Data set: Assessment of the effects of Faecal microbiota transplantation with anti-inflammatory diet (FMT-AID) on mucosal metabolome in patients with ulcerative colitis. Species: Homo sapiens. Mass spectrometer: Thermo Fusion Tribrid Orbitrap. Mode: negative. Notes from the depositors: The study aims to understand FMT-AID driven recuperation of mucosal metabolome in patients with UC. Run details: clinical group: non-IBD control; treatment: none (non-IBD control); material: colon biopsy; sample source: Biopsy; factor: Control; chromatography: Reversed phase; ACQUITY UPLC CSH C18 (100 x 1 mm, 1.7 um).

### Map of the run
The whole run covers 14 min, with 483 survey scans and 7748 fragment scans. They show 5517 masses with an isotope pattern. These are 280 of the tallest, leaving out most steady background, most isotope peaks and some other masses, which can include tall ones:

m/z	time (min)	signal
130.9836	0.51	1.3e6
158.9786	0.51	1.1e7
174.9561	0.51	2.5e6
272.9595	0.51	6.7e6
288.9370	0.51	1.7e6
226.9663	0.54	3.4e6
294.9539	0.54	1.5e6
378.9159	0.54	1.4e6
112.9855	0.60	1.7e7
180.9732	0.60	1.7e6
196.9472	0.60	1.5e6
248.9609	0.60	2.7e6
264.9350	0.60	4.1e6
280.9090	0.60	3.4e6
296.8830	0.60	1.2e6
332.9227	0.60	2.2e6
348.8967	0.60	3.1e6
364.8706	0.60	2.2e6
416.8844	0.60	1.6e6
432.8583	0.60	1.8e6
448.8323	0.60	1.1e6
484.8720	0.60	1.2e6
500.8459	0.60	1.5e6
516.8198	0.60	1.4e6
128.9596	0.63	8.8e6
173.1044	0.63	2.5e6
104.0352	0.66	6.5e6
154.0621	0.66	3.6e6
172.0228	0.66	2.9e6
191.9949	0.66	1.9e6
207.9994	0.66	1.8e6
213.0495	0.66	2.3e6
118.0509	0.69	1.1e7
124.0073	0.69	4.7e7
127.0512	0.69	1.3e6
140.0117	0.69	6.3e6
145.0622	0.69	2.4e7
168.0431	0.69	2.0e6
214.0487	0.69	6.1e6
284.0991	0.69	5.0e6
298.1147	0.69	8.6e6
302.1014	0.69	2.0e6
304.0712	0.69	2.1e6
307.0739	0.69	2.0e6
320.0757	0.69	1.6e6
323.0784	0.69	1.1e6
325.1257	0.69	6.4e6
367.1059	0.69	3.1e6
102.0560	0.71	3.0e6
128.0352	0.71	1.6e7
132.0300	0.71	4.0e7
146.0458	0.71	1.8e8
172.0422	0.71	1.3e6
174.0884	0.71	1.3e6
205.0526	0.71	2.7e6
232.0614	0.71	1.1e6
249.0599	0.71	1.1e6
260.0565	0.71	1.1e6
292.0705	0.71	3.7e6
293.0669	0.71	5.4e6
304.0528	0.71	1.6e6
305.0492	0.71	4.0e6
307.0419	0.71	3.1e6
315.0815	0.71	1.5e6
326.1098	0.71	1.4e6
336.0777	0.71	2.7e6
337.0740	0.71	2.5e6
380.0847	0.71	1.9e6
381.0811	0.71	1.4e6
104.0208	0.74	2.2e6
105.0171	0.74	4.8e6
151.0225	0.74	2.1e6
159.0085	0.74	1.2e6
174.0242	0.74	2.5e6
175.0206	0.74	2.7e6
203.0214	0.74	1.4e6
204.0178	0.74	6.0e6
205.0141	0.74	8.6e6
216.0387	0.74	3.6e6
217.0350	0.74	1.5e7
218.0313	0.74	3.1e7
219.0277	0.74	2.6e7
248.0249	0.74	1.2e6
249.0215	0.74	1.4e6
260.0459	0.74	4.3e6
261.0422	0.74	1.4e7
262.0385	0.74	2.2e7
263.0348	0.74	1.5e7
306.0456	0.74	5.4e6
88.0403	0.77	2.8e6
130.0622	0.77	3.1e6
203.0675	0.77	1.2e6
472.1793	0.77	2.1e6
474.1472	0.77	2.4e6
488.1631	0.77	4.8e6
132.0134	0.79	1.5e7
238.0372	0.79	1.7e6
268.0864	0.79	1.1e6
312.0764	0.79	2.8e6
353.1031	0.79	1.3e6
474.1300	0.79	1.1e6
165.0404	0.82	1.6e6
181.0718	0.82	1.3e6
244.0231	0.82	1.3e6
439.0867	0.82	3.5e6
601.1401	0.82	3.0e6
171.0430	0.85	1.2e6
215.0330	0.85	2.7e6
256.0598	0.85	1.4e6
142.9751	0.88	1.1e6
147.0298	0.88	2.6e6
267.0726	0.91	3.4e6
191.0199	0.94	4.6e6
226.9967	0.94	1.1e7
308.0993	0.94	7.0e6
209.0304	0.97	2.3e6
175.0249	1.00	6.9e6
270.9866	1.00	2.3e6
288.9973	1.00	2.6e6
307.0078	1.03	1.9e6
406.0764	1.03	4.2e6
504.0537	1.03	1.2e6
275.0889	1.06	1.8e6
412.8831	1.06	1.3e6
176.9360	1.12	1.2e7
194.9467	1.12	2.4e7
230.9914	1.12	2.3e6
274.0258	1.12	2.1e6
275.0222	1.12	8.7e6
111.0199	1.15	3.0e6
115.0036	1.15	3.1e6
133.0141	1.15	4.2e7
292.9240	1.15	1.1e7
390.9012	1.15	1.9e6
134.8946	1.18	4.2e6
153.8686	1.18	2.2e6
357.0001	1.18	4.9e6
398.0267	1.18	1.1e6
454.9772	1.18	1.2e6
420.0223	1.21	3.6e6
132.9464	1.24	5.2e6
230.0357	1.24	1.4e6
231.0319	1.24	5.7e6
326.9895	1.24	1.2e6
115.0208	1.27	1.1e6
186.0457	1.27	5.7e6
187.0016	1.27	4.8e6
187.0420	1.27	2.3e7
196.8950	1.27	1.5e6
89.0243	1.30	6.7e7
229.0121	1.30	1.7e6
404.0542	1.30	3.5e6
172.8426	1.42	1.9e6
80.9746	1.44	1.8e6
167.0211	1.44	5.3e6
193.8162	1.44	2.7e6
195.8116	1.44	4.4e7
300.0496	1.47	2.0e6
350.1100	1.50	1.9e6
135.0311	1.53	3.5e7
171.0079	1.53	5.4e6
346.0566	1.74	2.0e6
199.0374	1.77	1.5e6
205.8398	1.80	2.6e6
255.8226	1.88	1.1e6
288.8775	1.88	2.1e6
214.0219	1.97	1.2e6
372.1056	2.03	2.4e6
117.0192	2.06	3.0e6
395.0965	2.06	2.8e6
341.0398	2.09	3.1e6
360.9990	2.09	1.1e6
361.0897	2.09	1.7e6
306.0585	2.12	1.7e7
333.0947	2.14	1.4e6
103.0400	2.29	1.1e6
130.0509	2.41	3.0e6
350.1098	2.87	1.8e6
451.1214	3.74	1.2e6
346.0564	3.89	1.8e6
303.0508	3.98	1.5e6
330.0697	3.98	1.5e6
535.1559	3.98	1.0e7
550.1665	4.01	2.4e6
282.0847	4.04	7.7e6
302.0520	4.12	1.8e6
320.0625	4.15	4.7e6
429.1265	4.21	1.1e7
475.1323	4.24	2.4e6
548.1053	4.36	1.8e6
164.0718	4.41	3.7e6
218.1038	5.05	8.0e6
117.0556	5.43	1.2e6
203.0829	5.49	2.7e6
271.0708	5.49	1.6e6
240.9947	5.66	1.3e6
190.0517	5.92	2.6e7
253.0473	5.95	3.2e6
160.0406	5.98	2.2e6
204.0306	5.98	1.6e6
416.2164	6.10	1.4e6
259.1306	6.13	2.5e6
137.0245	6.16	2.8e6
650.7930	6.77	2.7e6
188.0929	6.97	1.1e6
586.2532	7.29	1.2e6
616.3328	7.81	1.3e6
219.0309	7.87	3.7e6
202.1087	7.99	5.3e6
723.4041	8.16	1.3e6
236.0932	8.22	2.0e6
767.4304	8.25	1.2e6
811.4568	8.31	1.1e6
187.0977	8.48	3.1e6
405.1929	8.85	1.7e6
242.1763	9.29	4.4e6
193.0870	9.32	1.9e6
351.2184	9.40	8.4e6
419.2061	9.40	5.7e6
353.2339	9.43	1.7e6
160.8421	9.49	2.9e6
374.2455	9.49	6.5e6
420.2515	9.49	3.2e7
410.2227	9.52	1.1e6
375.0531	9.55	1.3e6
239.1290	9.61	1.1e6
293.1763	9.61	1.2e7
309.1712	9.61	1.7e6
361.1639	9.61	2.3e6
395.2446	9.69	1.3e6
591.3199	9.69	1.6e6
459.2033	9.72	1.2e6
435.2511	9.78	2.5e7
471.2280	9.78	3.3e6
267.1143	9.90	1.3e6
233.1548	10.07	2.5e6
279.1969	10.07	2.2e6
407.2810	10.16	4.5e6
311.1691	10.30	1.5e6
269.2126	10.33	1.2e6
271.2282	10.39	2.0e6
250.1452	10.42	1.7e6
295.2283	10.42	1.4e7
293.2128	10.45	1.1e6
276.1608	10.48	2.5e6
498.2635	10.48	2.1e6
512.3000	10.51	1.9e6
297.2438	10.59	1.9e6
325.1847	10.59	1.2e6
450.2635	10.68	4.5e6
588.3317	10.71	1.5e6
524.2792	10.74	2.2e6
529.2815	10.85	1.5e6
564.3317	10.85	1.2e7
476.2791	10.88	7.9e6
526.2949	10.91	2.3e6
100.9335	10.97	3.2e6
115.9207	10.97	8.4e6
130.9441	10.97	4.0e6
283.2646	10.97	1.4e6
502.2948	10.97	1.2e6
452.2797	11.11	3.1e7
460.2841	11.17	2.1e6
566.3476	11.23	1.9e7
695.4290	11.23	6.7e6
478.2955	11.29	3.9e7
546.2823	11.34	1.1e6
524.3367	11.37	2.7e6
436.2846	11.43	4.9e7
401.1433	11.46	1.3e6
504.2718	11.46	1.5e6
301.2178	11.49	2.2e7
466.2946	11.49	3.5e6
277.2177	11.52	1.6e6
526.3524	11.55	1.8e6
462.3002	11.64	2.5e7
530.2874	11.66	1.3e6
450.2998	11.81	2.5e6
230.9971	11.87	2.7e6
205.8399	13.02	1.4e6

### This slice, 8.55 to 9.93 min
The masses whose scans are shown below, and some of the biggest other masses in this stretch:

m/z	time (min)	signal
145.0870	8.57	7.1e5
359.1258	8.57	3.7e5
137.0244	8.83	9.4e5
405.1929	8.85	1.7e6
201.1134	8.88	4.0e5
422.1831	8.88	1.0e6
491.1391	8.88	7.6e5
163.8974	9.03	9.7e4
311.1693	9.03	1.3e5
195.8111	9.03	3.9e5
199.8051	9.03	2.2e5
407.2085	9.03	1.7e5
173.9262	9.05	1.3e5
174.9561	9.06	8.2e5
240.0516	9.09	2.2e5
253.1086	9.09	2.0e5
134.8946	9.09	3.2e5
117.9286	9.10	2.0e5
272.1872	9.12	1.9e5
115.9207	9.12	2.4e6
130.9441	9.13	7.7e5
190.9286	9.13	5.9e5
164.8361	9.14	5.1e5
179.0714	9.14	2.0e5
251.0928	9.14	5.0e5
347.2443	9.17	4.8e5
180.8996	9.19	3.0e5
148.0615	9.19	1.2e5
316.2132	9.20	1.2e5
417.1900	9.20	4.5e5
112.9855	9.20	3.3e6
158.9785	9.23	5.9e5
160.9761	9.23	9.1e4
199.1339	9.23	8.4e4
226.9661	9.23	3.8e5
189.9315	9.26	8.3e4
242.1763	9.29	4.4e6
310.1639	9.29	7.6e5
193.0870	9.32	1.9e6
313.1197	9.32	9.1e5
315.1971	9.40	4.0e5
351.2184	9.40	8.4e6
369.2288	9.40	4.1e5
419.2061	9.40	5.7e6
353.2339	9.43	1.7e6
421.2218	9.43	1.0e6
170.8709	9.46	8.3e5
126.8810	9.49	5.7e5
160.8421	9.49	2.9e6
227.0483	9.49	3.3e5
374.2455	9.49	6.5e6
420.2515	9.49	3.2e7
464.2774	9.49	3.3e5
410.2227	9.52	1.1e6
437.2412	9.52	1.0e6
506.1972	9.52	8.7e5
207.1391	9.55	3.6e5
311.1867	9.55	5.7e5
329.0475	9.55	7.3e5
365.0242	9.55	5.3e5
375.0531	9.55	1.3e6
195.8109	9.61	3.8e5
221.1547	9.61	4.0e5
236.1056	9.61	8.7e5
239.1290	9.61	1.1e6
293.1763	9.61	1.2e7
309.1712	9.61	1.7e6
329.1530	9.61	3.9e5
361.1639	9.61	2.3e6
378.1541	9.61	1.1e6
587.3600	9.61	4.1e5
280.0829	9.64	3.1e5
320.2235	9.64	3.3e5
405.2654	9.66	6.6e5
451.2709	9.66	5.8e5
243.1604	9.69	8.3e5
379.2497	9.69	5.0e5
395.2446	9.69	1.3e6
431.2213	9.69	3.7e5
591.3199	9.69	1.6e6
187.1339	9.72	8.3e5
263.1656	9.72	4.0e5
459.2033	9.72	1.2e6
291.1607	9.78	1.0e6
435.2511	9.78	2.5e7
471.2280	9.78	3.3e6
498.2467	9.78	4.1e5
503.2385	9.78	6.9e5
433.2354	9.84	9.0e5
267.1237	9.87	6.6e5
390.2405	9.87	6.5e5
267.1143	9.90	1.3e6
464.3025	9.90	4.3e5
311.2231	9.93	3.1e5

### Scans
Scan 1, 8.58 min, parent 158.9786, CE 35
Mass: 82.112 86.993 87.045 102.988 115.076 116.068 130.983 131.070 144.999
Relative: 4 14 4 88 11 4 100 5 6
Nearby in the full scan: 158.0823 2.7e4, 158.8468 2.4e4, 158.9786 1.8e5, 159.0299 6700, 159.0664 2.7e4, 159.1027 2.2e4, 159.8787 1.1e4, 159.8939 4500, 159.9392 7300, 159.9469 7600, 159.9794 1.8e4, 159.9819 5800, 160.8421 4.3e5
Likely magnesium adduct ion: MgC3H3O6-.

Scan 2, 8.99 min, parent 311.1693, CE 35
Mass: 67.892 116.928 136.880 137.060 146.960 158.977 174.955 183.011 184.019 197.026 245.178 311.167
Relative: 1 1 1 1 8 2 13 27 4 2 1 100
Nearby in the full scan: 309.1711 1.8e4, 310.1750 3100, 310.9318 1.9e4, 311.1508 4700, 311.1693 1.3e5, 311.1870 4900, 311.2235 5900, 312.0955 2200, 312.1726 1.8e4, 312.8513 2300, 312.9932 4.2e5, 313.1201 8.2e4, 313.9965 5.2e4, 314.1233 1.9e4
The ion is C17H27O3S-. Class: Benzene and substituted derivatives.

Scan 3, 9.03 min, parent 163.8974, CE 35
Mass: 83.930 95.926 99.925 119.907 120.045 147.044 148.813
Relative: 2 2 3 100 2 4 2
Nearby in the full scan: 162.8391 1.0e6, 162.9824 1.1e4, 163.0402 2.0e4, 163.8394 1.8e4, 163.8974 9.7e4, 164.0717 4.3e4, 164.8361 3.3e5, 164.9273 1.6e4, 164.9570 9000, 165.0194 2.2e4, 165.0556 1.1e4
Reads as inorganic or metal-containing ion.

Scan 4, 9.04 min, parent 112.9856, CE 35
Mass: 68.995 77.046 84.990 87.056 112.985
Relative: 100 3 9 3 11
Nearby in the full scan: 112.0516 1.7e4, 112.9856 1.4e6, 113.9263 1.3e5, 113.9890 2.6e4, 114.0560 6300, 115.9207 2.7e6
Tentatively Trifluoroacetic acid, O=C(O)C(F)(F)F (C2HF3O2, [M-H]-). Class: Carboxylic acids and derivatives.
Ranked candidates for C2HF3O2 [M-H]-: 51% Trifluoroacetic acid, O=C(O)C(F)(F)F | 16% 2,2-difluoro-2-hydroxyacetyl fluoride, O=C(F)C(O)(F)F | 3% fluoro 2,2-difluoroacetate, O=C(OF)C(F)F | 30% something else

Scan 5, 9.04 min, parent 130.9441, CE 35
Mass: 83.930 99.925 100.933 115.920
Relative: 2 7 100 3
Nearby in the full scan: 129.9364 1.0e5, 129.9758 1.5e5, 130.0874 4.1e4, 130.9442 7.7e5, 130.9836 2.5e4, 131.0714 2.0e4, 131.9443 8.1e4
Reads as inorganic or metal-containing ion.

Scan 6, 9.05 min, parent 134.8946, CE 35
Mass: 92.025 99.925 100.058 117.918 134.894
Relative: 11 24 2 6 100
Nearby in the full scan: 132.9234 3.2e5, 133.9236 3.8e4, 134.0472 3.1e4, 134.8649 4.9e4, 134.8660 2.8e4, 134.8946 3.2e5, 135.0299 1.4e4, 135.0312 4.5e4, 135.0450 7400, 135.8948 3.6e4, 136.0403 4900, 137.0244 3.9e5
Reads as inorganic or metal-containing ion.

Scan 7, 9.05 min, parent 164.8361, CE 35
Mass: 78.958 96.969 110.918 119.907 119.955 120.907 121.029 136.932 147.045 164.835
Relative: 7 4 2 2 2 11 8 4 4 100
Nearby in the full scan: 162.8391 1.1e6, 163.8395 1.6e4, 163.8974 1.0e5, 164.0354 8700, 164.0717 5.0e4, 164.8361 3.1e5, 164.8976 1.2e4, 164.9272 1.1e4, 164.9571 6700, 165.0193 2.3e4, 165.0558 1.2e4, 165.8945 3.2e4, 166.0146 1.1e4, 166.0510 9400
Reads as inorganic or metal-containing ion.

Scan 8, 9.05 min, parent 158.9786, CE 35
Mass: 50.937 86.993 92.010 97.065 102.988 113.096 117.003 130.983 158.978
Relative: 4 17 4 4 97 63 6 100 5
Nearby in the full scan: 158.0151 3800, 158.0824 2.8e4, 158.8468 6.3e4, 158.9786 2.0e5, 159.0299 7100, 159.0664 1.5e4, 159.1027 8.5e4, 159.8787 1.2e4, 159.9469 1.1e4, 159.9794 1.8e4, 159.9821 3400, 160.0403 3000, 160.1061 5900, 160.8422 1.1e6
Likely magnesium adduct ion: MgC3H3O6-.

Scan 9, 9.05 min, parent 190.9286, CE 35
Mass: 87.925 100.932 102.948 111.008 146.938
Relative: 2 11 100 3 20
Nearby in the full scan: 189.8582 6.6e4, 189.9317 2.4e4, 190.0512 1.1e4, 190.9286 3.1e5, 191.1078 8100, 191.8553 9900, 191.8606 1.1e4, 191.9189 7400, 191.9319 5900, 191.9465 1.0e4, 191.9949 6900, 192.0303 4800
Reads as inorganic or metal-containing ion.

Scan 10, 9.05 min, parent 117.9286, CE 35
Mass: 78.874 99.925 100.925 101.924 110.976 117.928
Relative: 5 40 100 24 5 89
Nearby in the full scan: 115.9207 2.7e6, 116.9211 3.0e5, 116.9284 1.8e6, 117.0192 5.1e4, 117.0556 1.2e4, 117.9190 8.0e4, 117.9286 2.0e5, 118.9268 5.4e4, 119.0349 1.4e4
Reads as inorganic or metal-containing ion. A better scan would help confirm this.

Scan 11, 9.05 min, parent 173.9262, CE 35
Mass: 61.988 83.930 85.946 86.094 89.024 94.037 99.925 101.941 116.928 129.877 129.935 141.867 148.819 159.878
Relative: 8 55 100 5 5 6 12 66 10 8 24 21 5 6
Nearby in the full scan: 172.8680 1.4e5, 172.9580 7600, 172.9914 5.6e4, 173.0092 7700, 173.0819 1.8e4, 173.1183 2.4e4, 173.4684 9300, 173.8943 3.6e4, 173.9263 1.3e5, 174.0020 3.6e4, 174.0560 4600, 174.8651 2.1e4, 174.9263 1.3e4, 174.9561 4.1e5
Reads as inorganic or metal-containing ion.

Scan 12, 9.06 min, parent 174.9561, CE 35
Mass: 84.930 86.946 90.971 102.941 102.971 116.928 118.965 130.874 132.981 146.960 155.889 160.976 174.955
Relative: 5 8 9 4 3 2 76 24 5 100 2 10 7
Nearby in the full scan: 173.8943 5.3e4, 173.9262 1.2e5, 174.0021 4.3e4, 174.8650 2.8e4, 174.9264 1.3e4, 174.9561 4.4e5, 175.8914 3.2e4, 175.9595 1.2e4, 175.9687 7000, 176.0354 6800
Likely calcium adduct ion: CaC3H3O6-.

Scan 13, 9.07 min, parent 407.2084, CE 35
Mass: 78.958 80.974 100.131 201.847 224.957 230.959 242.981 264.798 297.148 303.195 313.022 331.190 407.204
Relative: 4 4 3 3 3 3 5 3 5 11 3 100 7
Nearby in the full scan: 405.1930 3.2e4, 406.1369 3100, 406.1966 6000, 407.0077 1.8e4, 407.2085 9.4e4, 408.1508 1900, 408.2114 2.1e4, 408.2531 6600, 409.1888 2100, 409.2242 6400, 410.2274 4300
Tentatively Hydrocortisone, CC12CCC(=O)C=C1CCC1C2C(O)CC2(C)C1CCC2(O)C(=O)CO or a related isomer (C21H30O5, [M+HCOO]-). Class: Steroids and steroid derivatives.
Ranked candidates for C21H30O5 [M+HCOO]-: 33% Hydrocortisone, CC12CCC(=O)C=C1CCC1C2C(O)CC2(C)C1CCC2(O)C(=O)CO | 5% CC12CCC(=O)C=C1CCC1C2CCC2(C)C(O)(C(=O)CO)CCC12O | 4% CC12CCC(=O)C=C1C(O)CC1C2CCC2(C)C1CCC2(O)C(=O)CO | 58% something else

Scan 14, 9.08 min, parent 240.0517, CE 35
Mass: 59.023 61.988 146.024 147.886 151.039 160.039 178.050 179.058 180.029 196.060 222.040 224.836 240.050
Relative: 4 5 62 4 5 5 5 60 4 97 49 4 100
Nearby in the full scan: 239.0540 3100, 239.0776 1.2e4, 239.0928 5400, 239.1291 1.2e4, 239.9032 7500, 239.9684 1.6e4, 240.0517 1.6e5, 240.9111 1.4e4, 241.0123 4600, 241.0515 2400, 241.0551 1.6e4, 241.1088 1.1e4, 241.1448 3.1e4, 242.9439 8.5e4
Fragment formulas: 222.040 C10H8NO5-, 196.060 C9H10NO4-, 180.029 C8H6NO4-, 178.050 C9H8NO3-, 160.039 C9H6NO2-, 151.039 C8H7O3-. The ion is C10H10NO6-.

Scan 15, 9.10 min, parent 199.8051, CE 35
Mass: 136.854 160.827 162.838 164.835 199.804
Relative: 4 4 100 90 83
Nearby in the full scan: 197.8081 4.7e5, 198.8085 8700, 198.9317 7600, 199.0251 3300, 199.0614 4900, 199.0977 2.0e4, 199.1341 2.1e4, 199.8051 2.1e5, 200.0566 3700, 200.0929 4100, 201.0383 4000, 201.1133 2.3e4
Reads as inorganic or metal-containing ion.

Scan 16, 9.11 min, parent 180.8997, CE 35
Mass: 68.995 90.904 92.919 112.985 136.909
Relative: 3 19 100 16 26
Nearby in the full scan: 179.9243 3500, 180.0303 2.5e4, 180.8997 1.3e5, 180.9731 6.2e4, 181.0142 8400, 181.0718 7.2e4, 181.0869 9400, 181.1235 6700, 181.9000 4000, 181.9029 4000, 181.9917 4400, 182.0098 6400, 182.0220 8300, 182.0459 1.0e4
Reads as inorganic or metal-containing ion. The spectrum may be mixed.

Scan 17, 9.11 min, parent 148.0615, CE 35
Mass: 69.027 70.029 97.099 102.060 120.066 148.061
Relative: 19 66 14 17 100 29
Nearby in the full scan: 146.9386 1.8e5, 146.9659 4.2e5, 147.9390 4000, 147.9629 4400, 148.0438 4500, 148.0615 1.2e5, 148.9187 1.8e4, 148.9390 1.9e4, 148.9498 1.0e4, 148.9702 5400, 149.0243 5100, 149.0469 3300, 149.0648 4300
C5H10NO4-; most likely C5H11NO4 as [M-H]-. No structure assigned.

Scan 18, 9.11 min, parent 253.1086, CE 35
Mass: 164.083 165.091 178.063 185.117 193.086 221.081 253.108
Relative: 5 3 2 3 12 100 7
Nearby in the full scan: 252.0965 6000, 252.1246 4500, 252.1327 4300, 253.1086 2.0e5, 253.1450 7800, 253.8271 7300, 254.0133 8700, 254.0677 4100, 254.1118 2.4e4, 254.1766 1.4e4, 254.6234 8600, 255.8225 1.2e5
Assigned product ions: 221.081 C12H13O4-, 193.086 C11H13O3-. The ion is C13H17O5-.

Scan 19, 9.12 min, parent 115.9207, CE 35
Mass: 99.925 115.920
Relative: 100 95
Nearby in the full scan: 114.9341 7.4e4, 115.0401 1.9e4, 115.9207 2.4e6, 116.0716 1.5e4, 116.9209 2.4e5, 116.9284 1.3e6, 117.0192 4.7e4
Reads as inorganic or metal-containing ion. A better scan would help confirm this.

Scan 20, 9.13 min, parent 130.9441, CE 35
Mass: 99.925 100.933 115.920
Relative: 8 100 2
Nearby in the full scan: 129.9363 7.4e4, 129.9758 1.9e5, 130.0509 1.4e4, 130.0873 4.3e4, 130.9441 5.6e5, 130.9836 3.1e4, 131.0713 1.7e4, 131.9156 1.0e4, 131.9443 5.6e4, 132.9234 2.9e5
Reads as inorganic or metal-containing ion.

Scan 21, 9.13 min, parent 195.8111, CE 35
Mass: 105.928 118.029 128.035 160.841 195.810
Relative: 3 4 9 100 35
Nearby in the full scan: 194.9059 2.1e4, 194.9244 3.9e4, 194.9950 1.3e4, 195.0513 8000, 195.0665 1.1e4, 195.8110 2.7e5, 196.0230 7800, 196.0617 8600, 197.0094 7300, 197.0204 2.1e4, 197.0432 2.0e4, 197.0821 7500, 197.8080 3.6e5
Reads as inorganic or metal-containing ion.

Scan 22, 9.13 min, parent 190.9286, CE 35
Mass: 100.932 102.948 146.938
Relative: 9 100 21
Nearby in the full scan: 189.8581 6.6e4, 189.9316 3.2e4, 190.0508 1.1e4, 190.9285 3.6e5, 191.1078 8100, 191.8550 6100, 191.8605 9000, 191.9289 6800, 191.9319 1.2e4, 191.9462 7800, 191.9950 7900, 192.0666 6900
Reads as inorganic or metal-containing ion.

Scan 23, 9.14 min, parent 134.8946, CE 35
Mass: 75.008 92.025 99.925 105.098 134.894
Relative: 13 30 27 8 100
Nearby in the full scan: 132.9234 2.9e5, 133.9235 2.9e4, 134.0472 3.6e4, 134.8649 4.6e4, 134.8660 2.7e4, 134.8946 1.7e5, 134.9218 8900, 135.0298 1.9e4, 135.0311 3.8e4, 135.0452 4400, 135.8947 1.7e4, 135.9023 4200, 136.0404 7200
Reads as inorganic or metal-containing ion. A better scan would help confirm this.

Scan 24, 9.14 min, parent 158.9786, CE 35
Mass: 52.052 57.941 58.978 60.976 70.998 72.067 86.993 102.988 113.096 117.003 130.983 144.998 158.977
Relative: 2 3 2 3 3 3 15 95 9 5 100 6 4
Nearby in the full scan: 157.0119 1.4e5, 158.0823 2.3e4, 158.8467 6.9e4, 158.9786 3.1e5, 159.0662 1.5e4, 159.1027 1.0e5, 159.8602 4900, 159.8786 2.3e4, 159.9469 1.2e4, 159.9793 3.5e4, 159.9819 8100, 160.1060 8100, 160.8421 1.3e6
Likely magnesium adduct ion: MgC3H3O6-.

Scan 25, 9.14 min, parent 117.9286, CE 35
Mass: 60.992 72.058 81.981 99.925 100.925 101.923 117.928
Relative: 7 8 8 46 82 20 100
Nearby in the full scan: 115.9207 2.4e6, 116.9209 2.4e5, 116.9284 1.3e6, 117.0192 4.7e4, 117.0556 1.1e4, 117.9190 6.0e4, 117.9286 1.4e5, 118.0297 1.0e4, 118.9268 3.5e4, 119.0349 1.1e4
Reads as inorganic or metal-containing ion. A better scan would help confirm this.

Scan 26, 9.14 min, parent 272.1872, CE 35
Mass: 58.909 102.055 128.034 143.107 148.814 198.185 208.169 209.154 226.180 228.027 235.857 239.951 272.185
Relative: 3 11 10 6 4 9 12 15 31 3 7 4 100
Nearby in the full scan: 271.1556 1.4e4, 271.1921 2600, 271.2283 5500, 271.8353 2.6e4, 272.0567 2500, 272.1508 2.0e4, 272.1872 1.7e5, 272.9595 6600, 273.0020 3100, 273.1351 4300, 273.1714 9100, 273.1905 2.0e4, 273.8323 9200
Assigned product ions: 226.180 C13H24NO2-, 209.154 C13H21O2-, 208.169 C13H22NO-, 102.055 C4H8NO2-. The ion is C14H26NO4-.

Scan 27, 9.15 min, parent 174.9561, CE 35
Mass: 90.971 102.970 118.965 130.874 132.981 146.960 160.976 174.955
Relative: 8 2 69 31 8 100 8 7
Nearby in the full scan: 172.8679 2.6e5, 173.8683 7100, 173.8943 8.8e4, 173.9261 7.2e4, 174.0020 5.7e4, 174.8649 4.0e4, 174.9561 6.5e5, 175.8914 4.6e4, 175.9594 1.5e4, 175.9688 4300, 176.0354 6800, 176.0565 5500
Likely calcium adduct ion: CaC3H3O6-.

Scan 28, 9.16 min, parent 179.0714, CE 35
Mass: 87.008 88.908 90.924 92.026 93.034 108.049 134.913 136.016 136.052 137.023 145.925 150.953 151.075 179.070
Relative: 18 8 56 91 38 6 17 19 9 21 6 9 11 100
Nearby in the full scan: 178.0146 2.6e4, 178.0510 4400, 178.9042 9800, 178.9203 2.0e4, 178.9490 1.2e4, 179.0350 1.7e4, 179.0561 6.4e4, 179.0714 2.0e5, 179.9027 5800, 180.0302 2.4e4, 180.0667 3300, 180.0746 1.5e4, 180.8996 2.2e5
C10H11O3-; most likely C10H12O3 as [M-H]-. No structure assigned.
Ranked candidates for C10H12O3 [M-H]-: 27% Propylparaben, CCCOC(=O)c1ccc(O)cc1 | 25% propyl 3-hydroxybenzoate, CCCOC(=O)c1cccc(O)c1 | 7% Propyl 2-furanacrylate, CCCOC(=O)C=Cc1ccco1 | 4% Isopropylparaben, CC(C)OC(=O)c1ccc(O)cc1 | 37% something else

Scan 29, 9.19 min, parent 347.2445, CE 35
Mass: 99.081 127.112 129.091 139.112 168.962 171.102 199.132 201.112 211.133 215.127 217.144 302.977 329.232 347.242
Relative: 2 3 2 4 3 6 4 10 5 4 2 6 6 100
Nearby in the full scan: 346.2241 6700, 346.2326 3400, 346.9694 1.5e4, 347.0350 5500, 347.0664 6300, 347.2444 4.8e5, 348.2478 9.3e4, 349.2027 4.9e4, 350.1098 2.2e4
Fragments: 201.112 C10H17O4-, 171.102 C9H15O3-. C18H35O6-; most likely C18H36O6 as [M-H]-. No structure assigned.
Ranked candidates for C18H36O6 [M-H]-: 50% 9,10,12,13-Tetrahydroxyoctadecanoic acid, CCCCCC(O)C(O)CC(O)C(O)CCCCCCCC(=O)O | 50% something else

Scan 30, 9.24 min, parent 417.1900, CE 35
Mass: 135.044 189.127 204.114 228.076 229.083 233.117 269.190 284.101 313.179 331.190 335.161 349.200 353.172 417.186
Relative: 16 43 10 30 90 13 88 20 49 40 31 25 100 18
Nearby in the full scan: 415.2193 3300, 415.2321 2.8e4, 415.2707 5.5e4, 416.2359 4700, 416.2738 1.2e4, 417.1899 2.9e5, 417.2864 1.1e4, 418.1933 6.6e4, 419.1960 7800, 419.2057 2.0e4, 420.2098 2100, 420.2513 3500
The ion is C21H30NaO7-. Another ion of the same compound would help confirm this.

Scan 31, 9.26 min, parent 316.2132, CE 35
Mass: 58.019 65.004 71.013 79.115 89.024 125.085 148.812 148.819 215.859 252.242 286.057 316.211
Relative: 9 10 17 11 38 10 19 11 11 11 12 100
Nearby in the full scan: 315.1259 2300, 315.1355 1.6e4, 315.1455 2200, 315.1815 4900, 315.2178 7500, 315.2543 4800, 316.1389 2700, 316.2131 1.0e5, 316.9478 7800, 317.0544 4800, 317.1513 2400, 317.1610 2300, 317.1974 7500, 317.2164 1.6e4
Peaks explained: 89.024 C3H5O3-, 71.013 C3H3O2-. Ion formula probably C16H30NO5-.

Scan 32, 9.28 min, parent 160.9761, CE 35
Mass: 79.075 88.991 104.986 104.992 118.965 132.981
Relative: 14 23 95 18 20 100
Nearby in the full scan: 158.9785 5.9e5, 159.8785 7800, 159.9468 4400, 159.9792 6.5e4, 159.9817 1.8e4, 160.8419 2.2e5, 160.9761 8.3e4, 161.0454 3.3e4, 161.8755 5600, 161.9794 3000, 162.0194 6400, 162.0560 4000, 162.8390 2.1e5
Reads as inorganic or metal-containing ion. The spectrum may be mixed.

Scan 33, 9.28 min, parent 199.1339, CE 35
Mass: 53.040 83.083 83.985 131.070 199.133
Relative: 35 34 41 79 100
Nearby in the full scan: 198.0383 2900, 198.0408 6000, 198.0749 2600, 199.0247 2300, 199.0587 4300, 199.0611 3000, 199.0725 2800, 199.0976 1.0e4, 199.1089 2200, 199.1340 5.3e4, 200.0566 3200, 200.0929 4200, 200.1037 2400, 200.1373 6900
Ion formula probably C11H19O3-.

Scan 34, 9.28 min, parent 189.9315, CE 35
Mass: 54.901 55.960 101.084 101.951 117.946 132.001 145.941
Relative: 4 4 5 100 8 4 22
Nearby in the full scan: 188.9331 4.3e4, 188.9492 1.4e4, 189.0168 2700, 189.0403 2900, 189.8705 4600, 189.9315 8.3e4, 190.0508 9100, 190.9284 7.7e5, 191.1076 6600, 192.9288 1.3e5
Reads as inorganic or metal-containing ion.

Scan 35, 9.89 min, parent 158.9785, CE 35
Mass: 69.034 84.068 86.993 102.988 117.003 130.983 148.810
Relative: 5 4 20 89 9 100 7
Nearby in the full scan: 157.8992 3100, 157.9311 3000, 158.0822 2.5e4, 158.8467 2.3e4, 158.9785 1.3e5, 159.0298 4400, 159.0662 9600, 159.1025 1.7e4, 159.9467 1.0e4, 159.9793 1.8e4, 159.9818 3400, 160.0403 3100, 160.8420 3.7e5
Likely magnesium adduct ion: MgC3H3O6-.

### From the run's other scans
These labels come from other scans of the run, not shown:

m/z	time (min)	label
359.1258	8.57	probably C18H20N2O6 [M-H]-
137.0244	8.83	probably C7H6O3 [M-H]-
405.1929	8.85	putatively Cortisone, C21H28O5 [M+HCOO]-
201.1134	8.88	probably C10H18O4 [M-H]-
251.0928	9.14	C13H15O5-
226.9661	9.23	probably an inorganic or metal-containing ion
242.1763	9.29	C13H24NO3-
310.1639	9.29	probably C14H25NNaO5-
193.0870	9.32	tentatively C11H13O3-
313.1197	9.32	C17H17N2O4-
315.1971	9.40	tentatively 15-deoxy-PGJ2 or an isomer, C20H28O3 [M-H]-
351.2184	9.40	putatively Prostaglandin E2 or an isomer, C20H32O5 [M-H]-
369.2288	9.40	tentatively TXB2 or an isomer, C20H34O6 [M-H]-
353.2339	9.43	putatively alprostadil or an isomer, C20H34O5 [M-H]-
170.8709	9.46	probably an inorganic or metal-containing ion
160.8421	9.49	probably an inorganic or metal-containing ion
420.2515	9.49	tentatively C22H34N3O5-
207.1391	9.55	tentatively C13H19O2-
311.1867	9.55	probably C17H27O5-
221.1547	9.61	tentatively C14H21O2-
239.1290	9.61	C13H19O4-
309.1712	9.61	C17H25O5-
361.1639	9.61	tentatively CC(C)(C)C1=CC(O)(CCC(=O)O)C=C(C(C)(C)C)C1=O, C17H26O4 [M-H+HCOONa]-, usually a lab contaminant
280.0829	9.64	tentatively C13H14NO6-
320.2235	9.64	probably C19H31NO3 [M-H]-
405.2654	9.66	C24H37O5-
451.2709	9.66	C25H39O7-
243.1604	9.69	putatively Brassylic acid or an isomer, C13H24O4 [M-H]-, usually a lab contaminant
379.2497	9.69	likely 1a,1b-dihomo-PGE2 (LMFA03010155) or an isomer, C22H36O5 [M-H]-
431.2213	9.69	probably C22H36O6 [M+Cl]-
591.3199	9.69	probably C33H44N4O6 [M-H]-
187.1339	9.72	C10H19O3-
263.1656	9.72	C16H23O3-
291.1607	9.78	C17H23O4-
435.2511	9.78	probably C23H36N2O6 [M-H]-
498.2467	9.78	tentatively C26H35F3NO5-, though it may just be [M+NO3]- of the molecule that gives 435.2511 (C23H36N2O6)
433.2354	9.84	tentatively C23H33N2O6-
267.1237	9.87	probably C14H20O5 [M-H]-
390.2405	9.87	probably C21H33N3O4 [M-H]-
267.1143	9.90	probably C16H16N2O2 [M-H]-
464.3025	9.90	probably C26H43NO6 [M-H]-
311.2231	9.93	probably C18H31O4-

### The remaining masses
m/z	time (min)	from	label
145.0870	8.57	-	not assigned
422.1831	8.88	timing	probably [M+NO3]- of the molecule that gives 405.1929 (putatively Cortisone)
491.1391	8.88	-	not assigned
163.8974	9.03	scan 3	probably an inorganic or metal-containing ion
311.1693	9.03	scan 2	C17H27O3S-
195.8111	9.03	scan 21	probably an inorganic or metal-containing ion
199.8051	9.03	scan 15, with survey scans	probably an isotope peak of 197.8081
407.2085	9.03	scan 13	tentatively Hydrocortisone or an isomer, C21H30O5 [M+HCOO]-
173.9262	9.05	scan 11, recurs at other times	probably an inorganic or metal-containing ion (perhaps background, or a peak's tail)
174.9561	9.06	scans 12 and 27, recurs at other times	probably a calcium adduct ion (perhaps background, or a peak's tail)
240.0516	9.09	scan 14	C10H10NO6-
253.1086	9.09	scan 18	C13H17O5-
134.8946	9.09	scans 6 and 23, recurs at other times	probably an inorganic or metal-containing ion (perhaps background, or a peak's tail)
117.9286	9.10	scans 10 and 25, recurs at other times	probably an inorganic or metal-containing ion (perhaps background, or a peak's tail)
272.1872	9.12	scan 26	C14H26NO4-
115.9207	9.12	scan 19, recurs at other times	probably an inorganic or metal-containing ion (perhaps background, or a peak's tail)
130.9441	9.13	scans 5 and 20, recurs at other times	probably an inorganic or metal-containing ion (perhaps background, or a peak's tail)
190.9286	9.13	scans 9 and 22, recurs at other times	probably an inorganic or metal-containing ion (perhaps background, or a peak's tail)
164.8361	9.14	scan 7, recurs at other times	probably an inorganic or metal-containing ion (perhaps background, or a peak's tail)
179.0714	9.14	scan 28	probably C10H12O3 [M-H]-
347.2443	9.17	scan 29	probably C18H36O6 [M-H]-
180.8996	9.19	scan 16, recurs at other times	probably an inorganic or metal-containing ion (perhaps background, or a peak's tail)
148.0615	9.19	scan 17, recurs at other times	probably C5H11NO4 [M-H]- (perhaps background, or a peak's tail)
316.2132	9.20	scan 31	tentatively C16H30NO5-
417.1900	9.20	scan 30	probably C21H30NaO7-
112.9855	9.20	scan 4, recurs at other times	tentatively Trifluoroacetic acid, C2HF3O2 [M-H]-, usually a lab contaminant (perhaps background, or a peak's tail)
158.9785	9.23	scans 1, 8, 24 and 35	probably a magnesium adduct ion
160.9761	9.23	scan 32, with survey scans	probably an isotope peak of 158.9785
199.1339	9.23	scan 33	tentatively C11H19O3-
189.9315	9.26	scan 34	probably an inorganic or metal-containing ion
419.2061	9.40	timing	probably [M-H+HCOONa]- of the molecule that gives 351.2184 (putatively Prostaglandin E2 or an isomer)
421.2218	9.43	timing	probably [M-H+HCOONa]- of the molecule that gives 353.2339 (putatively alprostadil or an isomer)
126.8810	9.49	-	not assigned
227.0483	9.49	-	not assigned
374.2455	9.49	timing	probably [M-H]- of the molecule that gives 420.2515 (tentatively C21H33N3O3)
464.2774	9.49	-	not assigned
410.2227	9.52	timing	probably [M+Cl]- of the molecule that gives 420.2515 (tentatively C21H33N3O3)
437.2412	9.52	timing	probably [M+NO3]- of the molecule that gives 420.2515 (tentatively C21H33N3O3)
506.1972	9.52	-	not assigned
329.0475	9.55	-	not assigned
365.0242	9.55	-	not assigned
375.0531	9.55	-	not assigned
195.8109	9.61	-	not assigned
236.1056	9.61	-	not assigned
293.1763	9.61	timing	probably [M-H]- of the molecule that gives 361.1639 (tentatively CC(C)(C)C1=CC(O)(CCC(=O)O)C=C(C(C)(C)C)C1=O), usually a lab contaminant
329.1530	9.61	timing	probably [M+Cl]- of the molecule that gives 361.1639 (tentatively CC(C)(C)C1=CC(O)(CCC(=O)O)C=C(C(C)(C)C)C1=O), usually a lab contaminant
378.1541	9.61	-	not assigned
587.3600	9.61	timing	probably [2M-H]- of the molecule that gives 361.1639 (tentatively CC(C)(C)C1=CC(O)(CCC(=O)O)C=C(C(C)(C)C)C1=O), usually a lab contaminant
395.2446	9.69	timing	probably [M-H]- of the molecule that gives 431.2213 (C22H36O6)
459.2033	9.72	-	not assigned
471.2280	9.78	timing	probably [M+Cl]- of the molecule that gives 435.2511 (C23H36N2O6)
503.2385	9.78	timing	probably [M-H+HCOONa]- of the molecule that gives 435.2511 (C23H36N2O6)

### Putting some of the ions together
- At 8.85 min, 2 masses probably come from one molecule, putatively Cortisone (C21H28O5): 405.1929 [M+HCOO]- and 422.1831 [M+NO3]-.
- At 9.40 min, 2 masses probably come from one molecule, putatively Prostaglandin E2 or an isomer (C20H32O5): 351.2184 [M-H]- and 419.2061 [M-H+HCOONa]-.
- At 9.43 min, 2 masses probably come from one molecule, putatively alprostadil or an isomer (C20H34O5): 353.2339 [M-H]- and 421.2218 [M-H+HCOONa]-.
- At 9.49 min, 4 masses probably come from one molecule, C21H33N3O3: 420.2515 [M+HCOO]-, 374.2455 [M-H]-, 410.2227 [M+Cl]- and 437.2412 [M+NO3]-.
- At 9.61 min, 4 masses probably come from one molecule, tentatively CC(C)(C)C1=CC(O)(CCC(=O)O)C=C(C(C)(C)C)C1=O (C17H26O4), usually a lab contaminant: 361.1639 [M-H+HCOONa]-, 293.1763 [M-H]-, 329.1530 [M+Cl]- and 587.3600 [2M-H]-.
- At 9.69 min, 2 masses probably come from one molecule, C22H36O6: 431.2213 [M+Cl]- and 395.2446 [M-H]-.
- At 9.78 min, 3 masses probably come from one molecule, C23H36N2O6: 435.2511 [M-H]-, 471.2280 [M+Cl]- and 503.2385 [M-H+HCOONa]-.